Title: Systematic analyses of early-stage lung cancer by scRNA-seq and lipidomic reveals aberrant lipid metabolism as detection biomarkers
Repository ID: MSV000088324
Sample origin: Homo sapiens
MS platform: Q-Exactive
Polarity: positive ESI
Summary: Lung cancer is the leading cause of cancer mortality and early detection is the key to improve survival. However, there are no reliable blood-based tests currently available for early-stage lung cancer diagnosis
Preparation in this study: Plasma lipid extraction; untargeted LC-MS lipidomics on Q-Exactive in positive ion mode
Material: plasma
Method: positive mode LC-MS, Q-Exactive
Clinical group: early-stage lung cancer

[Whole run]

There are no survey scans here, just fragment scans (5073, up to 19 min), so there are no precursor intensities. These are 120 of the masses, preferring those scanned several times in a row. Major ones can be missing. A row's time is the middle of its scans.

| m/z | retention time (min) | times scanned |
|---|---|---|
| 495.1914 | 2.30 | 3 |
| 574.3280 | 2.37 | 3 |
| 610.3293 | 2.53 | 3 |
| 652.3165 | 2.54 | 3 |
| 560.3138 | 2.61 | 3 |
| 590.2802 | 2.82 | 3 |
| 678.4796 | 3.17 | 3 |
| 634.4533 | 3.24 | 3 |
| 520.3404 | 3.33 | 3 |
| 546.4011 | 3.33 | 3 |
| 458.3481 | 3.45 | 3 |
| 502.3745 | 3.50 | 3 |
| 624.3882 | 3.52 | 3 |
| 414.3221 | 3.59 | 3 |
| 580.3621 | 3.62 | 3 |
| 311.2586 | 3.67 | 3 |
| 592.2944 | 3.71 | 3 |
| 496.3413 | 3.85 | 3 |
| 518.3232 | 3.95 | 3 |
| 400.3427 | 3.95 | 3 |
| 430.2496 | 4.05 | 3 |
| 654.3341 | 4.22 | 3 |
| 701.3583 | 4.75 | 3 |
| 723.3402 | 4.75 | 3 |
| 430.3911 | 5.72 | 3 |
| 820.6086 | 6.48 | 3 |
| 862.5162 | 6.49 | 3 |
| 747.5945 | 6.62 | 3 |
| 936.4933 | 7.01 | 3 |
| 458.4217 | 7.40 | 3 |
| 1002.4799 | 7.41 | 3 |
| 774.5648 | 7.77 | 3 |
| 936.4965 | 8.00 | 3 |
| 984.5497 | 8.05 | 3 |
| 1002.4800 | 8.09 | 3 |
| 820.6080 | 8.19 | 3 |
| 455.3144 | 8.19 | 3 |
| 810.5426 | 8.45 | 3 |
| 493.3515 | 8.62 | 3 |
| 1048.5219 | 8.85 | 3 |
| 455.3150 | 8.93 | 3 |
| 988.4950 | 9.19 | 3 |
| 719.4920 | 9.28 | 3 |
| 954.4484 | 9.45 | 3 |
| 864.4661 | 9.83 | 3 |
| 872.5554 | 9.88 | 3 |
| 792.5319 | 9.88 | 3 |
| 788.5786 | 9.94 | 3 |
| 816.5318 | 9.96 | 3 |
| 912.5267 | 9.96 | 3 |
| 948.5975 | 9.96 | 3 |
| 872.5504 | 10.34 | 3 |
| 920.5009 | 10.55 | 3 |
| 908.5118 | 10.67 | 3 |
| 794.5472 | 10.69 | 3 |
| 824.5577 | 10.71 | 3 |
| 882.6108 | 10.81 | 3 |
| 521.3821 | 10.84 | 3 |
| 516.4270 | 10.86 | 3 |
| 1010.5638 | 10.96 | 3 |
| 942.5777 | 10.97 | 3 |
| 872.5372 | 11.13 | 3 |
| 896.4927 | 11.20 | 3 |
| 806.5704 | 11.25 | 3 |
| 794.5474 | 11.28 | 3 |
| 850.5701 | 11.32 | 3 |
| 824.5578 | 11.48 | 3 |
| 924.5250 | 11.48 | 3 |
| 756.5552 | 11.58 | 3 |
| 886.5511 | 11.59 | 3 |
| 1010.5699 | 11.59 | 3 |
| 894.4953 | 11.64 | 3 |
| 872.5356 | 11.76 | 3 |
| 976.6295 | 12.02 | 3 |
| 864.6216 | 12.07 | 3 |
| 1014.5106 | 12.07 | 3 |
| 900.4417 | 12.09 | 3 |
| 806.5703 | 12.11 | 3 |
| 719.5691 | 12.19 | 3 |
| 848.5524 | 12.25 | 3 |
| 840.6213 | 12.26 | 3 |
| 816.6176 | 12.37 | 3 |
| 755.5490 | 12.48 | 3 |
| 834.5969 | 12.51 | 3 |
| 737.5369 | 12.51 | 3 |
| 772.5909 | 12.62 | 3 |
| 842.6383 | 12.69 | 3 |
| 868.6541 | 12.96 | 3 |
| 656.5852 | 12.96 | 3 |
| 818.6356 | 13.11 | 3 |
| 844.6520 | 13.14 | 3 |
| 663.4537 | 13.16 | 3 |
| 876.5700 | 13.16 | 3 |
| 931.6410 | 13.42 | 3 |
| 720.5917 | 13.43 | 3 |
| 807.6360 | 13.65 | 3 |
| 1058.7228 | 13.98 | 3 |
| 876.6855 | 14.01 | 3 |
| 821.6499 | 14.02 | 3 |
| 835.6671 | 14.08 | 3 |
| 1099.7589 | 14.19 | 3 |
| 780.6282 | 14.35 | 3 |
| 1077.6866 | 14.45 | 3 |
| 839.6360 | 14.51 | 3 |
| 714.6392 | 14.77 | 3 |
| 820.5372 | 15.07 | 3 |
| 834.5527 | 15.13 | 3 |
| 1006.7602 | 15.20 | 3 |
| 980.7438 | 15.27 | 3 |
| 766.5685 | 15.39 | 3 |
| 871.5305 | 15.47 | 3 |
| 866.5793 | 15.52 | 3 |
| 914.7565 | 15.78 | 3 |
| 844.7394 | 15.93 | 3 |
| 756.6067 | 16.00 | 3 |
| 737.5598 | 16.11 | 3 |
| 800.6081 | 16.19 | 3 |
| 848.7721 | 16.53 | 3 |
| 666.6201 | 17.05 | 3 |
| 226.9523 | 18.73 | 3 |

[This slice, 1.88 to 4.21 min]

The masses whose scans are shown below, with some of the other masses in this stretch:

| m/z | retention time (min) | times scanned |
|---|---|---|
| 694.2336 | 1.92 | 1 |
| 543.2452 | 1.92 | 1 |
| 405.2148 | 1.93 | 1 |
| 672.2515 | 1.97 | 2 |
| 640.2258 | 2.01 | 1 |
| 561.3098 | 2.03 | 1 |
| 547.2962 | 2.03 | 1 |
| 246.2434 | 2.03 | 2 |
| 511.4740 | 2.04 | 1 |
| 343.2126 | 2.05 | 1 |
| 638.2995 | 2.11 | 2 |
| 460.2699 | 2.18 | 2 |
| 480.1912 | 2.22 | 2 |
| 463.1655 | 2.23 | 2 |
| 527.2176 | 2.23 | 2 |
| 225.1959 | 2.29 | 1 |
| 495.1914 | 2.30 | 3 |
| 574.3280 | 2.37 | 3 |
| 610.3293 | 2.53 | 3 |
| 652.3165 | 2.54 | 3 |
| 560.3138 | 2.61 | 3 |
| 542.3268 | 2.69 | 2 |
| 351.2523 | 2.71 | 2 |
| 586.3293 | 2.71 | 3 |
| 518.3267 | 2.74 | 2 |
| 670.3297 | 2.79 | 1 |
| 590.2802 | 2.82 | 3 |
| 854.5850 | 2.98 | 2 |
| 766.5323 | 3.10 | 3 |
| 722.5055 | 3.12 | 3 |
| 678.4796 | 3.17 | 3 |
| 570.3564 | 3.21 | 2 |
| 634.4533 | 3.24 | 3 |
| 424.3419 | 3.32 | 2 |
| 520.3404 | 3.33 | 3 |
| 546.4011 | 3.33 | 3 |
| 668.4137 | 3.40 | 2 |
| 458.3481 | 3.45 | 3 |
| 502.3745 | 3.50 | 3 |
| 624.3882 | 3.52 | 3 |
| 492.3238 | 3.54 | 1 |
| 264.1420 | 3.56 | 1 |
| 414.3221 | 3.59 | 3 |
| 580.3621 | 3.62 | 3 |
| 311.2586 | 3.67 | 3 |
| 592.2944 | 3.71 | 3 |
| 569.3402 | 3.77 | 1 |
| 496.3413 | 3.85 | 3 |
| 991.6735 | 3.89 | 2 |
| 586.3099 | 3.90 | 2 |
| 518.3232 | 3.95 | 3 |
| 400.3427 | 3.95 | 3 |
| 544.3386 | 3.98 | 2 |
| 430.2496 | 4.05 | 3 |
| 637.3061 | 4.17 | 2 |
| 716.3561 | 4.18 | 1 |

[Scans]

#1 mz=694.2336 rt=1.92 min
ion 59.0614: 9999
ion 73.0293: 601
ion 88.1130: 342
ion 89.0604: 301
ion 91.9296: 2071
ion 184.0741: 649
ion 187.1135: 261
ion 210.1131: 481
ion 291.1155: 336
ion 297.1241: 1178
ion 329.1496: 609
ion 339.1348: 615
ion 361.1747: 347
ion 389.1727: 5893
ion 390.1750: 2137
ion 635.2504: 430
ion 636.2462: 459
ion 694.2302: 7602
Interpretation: Small ions: 73.0293 C3H5O2+, 59.0614 C2H7N2+. No formula scored well. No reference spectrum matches.

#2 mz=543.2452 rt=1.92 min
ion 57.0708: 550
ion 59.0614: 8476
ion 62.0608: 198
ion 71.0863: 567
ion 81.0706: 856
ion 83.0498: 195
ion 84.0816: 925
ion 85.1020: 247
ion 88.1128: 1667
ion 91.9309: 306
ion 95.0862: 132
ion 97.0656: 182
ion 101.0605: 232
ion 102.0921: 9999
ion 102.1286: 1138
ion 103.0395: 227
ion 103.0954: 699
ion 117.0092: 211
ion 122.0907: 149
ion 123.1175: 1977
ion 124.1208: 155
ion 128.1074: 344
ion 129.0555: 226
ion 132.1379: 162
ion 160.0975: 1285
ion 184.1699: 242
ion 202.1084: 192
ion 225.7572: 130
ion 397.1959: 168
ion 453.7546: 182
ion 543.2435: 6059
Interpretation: Small ions: 123.1175 C9H15+, 102.1286 C6H16N+, 88.1128 C5H14N+, 84.0816 C5H10N+, 81.0706 C6H9+, 71.0863 C5H11+, 59.0614 C2H7N2+, 57.0708 C4H9+. No formula scored well. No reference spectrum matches.

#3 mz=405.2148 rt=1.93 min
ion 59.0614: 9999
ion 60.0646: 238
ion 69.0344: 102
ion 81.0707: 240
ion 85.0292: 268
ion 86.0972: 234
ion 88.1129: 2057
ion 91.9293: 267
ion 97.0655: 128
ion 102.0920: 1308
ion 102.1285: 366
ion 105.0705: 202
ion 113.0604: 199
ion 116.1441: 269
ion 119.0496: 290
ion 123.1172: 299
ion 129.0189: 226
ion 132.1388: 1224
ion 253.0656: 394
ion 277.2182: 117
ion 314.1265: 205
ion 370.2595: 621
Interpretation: Small ions: 132.1388 C7H18NO+, 88.1129 C5H14N+, 59.0614 C2H7N2+. No formula scored well. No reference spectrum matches.

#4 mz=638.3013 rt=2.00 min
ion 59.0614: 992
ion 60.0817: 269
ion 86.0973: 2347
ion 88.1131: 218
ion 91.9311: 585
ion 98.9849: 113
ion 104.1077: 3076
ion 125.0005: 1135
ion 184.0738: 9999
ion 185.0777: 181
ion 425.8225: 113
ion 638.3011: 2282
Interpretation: Small ions: 104.1077 C5H14NO+, 86.0973 C5H12N+, 59.0614 C2H7N2+. Commonly read as 104.1077 (choline), though other structures fit. No formula scored well. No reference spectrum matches.

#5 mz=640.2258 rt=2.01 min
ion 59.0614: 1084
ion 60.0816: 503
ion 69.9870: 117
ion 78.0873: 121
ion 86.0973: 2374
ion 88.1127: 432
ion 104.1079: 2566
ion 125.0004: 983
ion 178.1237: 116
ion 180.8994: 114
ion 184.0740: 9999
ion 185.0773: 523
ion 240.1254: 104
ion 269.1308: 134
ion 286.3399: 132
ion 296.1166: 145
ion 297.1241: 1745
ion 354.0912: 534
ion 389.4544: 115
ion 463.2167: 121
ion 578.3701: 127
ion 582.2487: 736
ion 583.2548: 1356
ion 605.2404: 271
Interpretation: Small ions: 104.1079 C5H14NO+, 86.0973 C5H12N+, 60.0816 C3H10N+, 59.0614 C2H7N2+. Commonly read as 104.1079 (choline), though other structures fit. No formula scored well. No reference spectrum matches.

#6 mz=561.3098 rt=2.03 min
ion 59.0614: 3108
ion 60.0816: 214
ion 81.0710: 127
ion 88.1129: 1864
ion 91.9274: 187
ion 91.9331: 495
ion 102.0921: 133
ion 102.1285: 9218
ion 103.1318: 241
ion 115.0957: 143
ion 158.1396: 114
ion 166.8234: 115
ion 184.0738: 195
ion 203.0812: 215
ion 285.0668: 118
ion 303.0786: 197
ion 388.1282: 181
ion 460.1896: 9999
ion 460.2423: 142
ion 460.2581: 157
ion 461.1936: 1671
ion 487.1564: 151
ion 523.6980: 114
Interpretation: Small ions: 102.1285 C6H16N+, 88.1129 C5H14N+, 59.0614 C2H7N2+. No formula scored well. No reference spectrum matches.

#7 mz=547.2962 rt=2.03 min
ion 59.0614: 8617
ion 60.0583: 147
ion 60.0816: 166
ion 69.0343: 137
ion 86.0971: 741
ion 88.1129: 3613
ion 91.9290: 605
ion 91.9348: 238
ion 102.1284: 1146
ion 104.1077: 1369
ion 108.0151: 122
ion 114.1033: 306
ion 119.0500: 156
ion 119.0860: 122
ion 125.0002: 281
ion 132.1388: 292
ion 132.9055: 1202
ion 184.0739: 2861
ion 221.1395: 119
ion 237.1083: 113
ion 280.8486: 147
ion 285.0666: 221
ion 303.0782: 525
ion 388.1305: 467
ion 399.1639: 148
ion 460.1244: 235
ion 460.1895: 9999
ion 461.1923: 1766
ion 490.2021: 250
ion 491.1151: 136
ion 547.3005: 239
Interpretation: Small ions: 104.1077 C5H14NO+, 102.1284 C6H16N+, 88.1129 C5H14N+, 86.0971 C5H12N+, 59.0614 C2H7N2+. No formula scored well. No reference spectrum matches.

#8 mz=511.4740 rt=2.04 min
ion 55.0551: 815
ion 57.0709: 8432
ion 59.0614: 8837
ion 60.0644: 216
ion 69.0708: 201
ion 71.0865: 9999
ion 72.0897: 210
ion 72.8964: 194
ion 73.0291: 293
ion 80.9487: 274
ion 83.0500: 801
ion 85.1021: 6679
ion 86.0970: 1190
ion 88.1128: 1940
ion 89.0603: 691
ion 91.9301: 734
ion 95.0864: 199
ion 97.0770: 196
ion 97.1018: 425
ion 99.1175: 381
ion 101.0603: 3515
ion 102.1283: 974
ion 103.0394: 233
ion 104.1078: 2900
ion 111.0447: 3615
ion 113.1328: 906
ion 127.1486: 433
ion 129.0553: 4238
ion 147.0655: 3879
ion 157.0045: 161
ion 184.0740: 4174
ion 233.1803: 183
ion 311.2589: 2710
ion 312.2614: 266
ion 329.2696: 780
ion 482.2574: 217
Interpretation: Small ions: 113.1328 C8H17+, 104.1078 C5H14NO+, 102.1283 C6H16N+, 89.0603 C4H9O2+, 88.1128 C5H14N+, 86.0970 C5H12N+, 85.1021 C6H13+, 71.0865 C5H11+, 59.0614 C2H7N2+, 57.0709 C4H9+, 55.0551 C4H7+. Commonly read as 104.1078 (choline), though other structures fit. No formula scored well. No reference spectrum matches.

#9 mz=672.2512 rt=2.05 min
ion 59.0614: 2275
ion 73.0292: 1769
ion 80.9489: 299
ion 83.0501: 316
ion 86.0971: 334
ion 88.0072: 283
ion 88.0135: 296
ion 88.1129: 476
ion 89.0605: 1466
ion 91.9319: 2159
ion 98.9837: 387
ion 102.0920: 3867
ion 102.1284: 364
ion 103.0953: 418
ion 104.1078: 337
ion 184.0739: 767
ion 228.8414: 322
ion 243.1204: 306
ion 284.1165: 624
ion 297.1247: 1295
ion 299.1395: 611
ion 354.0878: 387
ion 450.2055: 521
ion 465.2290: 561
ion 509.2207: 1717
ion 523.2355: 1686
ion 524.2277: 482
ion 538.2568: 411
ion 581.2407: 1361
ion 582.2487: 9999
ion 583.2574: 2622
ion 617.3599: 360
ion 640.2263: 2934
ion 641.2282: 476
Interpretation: Losses from the precursor: CH4O to 640.2263. Small ions: 89.0605 C4H9O2+, 73.0292 C3H5O2+, 59.0614 C2H7N2+. No formula scored well. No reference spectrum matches.

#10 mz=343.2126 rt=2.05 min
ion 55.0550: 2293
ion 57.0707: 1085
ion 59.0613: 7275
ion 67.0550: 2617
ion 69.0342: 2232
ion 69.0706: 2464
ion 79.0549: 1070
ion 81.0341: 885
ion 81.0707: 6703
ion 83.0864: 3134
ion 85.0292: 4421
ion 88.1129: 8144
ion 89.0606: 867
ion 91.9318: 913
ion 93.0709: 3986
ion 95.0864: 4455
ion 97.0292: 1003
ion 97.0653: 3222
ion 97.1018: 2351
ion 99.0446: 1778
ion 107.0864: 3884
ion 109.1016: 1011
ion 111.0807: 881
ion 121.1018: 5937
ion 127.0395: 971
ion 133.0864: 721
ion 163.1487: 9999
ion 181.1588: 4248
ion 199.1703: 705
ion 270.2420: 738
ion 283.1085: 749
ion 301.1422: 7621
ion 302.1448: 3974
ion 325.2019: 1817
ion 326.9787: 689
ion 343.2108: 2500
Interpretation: Losses from the precursor: C6H10O5 to 181.1588, C6H12O6 to 163.1487. Small ions: 163.1487 C12H19+, 121.1018 C9H13+, 109.1016 C8H13+, 107.0864 C8H11+, 97.1018 C7H13+, 95.0864 C7H11+, 93.0709 C7H9+, 89.0606 C4H9O2+, 88.1129 C5H14N+, 85.0292 C4H5O2+, 83.0864 C6H11+, 81.0707 C6H9+, 79.0549 C6H7+, 69.0706 C5H9+, 67.0550 C5H7+, 59.0613 C2H7N2+, 57.0707 C4H9+, 55.0550 C4H7+. No formula scored well. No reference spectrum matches.

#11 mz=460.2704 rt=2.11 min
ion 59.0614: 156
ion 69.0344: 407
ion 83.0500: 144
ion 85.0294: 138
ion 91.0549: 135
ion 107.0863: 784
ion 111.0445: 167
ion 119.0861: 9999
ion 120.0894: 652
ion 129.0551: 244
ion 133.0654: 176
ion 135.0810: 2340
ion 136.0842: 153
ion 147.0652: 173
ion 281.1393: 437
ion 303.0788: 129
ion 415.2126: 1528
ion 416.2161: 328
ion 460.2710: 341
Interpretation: Losses from the precursor: C2H7N to 415.2126. Small ions: 119.0861 C9H11+, 107.0863 C8H11+. No formula scored well. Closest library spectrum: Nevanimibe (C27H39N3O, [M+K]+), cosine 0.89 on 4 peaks; too weak to name it.

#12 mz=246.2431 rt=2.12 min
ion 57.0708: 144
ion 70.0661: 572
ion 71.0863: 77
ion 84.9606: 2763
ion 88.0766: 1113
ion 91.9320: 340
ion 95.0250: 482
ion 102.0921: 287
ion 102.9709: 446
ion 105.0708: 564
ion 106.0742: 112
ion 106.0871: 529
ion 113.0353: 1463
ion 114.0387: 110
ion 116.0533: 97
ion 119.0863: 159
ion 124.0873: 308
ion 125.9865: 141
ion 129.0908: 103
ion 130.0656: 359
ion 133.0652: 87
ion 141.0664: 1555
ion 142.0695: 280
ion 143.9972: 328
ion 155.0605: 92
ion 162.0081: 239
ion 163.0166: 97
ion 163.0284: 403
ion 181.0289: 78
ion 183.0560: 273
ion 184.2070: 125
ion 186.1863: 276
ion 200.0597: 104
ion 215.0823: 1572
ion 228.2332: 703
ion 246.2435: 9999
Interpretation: Best ion formula, uncertain: C14H32NO2+.

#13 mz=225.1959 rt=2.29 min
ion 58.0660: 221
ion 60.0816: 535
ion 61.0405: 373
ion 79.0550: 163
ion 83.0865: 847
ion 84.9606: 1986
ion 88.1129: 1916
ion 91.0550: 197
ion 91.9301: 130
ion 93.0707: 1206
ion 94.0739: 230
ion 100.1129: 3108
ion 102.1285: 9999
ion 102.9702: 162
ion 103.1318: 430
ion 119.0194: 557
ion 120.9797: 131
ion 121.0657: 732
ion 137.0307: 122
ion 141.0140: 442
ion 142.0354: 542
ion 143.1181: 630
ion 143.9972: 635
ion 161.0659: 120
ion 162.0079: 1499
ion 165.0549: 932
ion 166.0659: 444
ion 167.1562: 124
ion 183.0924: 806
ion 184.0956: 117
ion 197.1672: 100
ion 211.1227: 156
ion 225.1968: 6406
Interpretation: [M+H]+ of C13H24N2O; best candidate, uncertain: Dicyclohexylurea, O=C(NC1CCCCC1)NC1CCCCC1.
Chance of each structure for C13H24N2O [M+H]+: 0.56 Dicyclohexylurea, O=C(NC1CCCCC1)NC1CCCCC1; 0.44 not listed
Fragment ions: 60.0816 = C3H10N+; 83.0865 = C6H11+; 88.1129 = C5H14N+; 93.0707 = C7H9+; 100.1129 = C6H14N+; 102.1285 = C6H16N+; 121.0657 = C8H9O+; 143.1181 = C7H15N2O+; 225.1968 = C13H25N2O+ (precursor)

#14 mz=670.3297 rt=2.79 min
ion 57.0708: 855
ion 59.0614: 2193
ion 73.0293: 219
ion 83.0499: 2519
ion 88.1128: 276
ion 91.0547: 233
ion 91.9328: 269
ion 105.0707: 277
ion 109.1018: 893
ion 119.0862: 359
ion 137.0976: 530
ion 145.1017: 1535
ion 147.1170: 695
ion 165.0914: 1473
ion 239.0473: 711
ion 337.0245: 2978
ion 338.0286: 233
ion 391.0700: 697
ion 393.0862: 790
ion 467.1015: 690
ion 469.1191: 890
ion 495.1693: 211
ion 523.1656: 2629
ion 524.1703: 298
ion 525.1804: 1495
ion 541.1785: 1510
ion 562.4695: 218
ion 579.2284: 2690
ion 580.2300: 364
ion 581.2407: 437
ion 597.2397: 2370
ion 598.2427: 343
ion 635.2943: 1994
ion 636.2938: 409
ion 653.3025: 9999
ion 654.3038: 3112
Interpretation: Precursor ion composition C35H41FN9O4+; no structure assigned.
Fragment ions: 57.0708 = C4H9+; 59.0614 = C2H7N2+; 83.0499 = C5H7O+; 109.1018 = C8H13+; 145.1017 = C11H13+; 147.1170 = C11H15+; 391.0700 = C17H8FN8O3+; 469.1191 = C23H14FN8O3+; 523.1656 = C29H22FN5O4+•; 525.1804 = C27H22FN8O3+; 541.1785 = C27H22FN8O4+; 579.2284 = C33H30FN5O4+•; 597.2397 = C31H30FN8O4+; 635.2943 = C35H36FN8O3+; 653.3025 = C35H38FN8O4+

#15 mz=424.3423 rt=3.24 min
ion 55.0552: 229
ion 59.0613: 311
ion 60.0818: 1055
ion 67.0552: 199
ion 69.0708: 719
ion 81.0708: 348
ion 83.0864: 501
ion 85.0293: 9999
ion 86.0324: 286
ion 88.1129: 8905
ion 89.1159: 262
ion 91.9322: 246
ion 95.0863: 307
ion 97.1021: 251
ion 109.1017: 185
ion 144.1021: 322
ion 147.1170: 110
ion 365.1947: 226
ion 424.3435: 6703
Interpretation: Level 3: CAR 18:2 | C25H45NO4 | [M+H]+. Double-bond position and branching are not determined.
Fragment ions: 60.0818 = C3H10N+; 69.0708 = C5H9+; 83.0864 = C6H11+; 85.0293 = C4H5O2+; 88.1129 = C5H14N+; 424.3435 = C25H46NO4+ (precursor)

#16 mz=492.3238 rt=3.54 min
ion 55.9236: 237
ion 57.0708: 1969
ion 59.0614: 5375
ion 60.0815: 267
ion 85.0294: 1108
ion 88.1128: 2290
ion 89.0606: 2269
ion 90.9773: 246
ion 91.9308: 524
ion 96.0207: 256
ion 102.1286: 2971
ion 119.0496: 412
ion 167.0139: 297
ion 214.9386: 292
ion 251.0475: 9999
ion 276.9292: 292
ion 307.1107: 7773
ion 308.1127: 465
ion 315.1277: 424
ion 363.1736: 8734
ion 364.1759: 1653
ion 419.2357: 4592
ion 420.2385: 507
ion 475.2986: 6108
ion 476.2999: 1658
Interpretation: Ion formula C28H47NO4P+; adduct and structure open. Class: Organic phosphoric acids and derivatives.
Fragment ions: 57.0708 = C4H9+; 119.0496 = C8H7O+; 251.0475 = C12H12O4P+; 307.1107 = C16H20O4P+; 363.1736 = C20H28O4P+; 419.2357 = C24H36O4P+; 475.2986 = C28H44O4P+

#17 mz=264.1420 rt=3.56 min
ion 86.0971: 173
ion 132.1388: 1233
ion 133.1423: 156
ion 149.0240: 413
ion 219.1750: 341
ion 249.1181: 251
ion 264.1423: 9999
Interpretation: Small ions: 132.1388 C7H18NO+, 86.0971 C5H12N+. No formula scored well. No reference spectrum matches.

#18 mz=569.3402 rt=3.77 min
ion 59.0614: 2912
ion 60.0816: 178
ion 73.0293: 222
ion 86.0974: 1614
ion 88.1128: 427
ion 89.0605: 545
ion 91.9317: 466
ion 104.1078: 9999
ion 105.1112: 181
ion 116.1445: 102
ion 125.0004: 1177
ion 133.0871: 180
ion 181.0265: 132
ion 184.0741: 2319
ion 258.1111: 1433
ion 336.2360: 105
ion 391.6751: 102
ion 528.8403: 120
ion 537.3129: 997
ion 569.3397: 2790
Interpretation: Small ions: 104.1078 C5H14NO+, 89.0605 C4H9O2+, 86.0974 C5H12N+, 59.0614 C2H7N2+. Commonly read as 104.1078 (choline), though other structures fit. No formula scored well. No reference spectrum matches.

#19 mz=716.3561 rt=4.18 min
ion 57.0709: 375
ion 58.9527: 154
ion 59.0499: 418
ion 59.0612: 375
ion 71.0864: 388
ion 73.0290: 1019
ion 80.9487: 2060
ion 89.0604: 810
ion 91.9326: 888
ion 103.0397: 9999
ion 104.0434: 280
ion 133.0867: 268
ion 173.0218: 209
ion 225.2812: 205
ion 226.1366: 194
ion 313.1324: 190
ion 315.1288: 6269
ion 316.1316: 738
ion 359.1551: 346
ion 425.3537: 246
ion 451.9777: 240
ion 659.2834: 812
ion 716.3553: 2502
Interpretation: Best formula C39H44F3N7O3 as [M+H]+; not identified further.
Fragment ions: 59.0499 = C3H7O+; 73.0290 = C3H5O2+; 103.0397 = C4H7O3+; 716.3553 = C39H45F3N7O3+ (precursor)

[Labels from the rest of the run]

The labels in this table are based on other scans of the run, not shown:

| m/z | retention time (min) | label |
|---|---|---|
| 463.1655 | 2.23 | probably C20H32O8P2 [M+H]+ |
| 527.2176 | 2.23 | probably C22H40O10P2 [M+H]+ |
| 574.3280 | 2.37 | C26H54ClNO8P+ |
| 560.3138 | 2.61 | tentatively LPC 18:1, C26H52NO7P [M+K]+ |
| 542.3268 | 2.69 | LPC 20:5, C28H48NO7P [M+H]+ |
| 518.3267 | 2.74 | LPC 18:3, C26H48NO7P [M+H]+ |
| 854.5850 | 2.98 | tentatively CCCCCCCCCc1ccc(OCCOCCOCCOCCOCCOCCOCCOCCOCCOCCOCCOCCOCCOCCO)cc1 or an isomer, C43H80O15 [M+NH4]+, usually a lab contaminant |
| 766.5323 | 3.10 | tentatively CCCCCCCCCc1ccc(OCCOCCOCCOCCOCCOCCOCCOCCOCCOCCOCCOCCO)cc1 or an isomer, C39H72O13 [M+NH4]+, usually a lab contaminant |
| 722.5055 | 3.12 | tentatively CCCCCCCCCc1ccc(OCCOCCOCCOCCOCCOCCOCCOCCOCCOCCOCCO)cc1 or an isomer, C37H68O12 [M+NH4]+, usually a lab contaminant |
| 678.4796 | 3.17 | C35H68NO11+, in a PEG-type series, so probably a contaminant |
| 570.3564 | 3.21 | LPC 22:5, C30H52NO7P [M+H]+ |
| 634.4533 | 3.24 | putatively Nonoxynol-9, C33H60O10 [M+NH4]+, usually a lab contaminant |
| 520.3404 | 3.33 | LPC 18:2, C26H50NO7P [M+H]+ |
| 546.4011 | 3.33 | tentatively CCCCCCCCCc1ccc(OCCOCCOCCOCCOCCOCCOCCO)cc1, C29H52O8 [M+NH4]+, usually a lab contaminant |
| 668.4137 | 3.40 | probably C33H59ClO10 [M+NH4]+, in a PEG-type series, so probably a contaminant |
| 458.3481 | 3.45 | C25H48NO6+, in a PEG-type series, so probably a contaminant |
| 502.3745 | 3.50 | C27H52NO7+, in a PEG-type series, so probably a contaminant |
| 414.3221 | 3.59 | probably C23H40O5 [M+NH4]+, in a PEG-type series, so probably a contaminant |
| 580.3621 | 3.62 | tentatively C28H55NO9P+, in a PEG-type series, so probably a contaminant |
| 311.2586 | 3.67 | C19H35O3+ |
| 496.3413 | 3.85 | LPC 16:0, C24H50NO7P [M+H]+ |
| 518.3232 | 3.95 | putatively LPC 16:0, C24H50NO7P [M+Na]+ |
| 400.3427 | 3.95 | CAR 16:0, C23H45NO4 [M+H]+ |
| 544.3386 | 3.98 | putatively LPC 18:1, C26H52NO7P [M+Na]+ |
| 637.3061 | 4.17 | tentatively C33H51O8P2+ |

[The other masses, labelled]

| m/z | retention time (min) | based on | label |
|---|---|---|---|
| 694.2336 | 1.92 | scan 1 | unknown |
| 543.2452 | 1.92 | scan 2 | unknown |
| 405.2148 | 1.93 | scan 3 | unknown |
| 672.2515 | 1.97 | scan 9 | unknown |
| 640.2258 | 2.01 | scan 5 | unknown |
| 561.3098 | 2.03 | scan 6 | unknown |
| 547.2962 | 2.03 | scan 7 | unknown |
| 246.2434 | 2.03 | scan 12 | tentatively C14H32NO2+ |
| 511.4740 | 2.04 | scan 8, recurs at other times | unknown (perhaps background, or a peak's tail) |
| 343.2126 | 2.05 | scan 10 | unknown |
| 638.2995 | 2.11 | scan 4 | unknown |
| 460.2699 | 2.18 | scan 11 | unknown |
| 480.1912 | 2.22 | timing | probably [M+NH4]+ of the molecule that gives 463.1655 (C20H32O8P2) |
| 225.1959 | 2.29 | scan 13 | tentatively Dicyclohexylurea, C13H24N2O [M+H]+, usually a lab contaminant |
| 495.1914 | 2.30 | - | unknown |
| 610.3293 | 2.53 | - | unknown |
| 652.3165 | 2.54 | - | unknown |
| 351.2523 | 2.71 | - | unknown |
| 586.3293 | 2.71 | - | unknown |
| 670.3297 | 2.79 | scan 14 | C35H41FN9O4+ |
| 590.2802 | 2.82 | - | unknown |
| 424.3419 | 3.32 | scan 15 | CAR 18:2, C25H45NO4 [M+H]+ |
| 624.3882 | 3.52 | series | probably a PEG-type polymer or detergent, one of a series 44.026 Da apart in neutral mass |
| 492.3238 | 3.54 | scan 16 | C28H47NO4P+ |
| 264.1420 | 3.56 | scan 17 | unknown |
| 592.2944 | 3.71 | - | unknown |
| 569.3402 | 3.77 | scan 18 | unknown |
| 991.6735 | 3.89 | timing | probably [2M+H]+ of the molecule that gives 496.3413 (LPC 16:0) |
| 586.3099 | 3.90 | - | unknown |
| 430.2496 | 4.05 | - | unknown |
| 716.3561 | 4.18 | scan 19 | probably C39H44F3N7O3 [M+H]+ |

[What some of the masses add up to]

- At 2.23 min, 2 masses probably come from one molecule, C20H32O8P2: 463.1655 [M+H]+ and 480.1912 [M+NH4]+.
- At 3.85 min, 2 masses probably come from one molecule, LPC 16:0 (C24H50NO7P): 496.3413 [M+H]+ and 991.6735 [2M+H]+.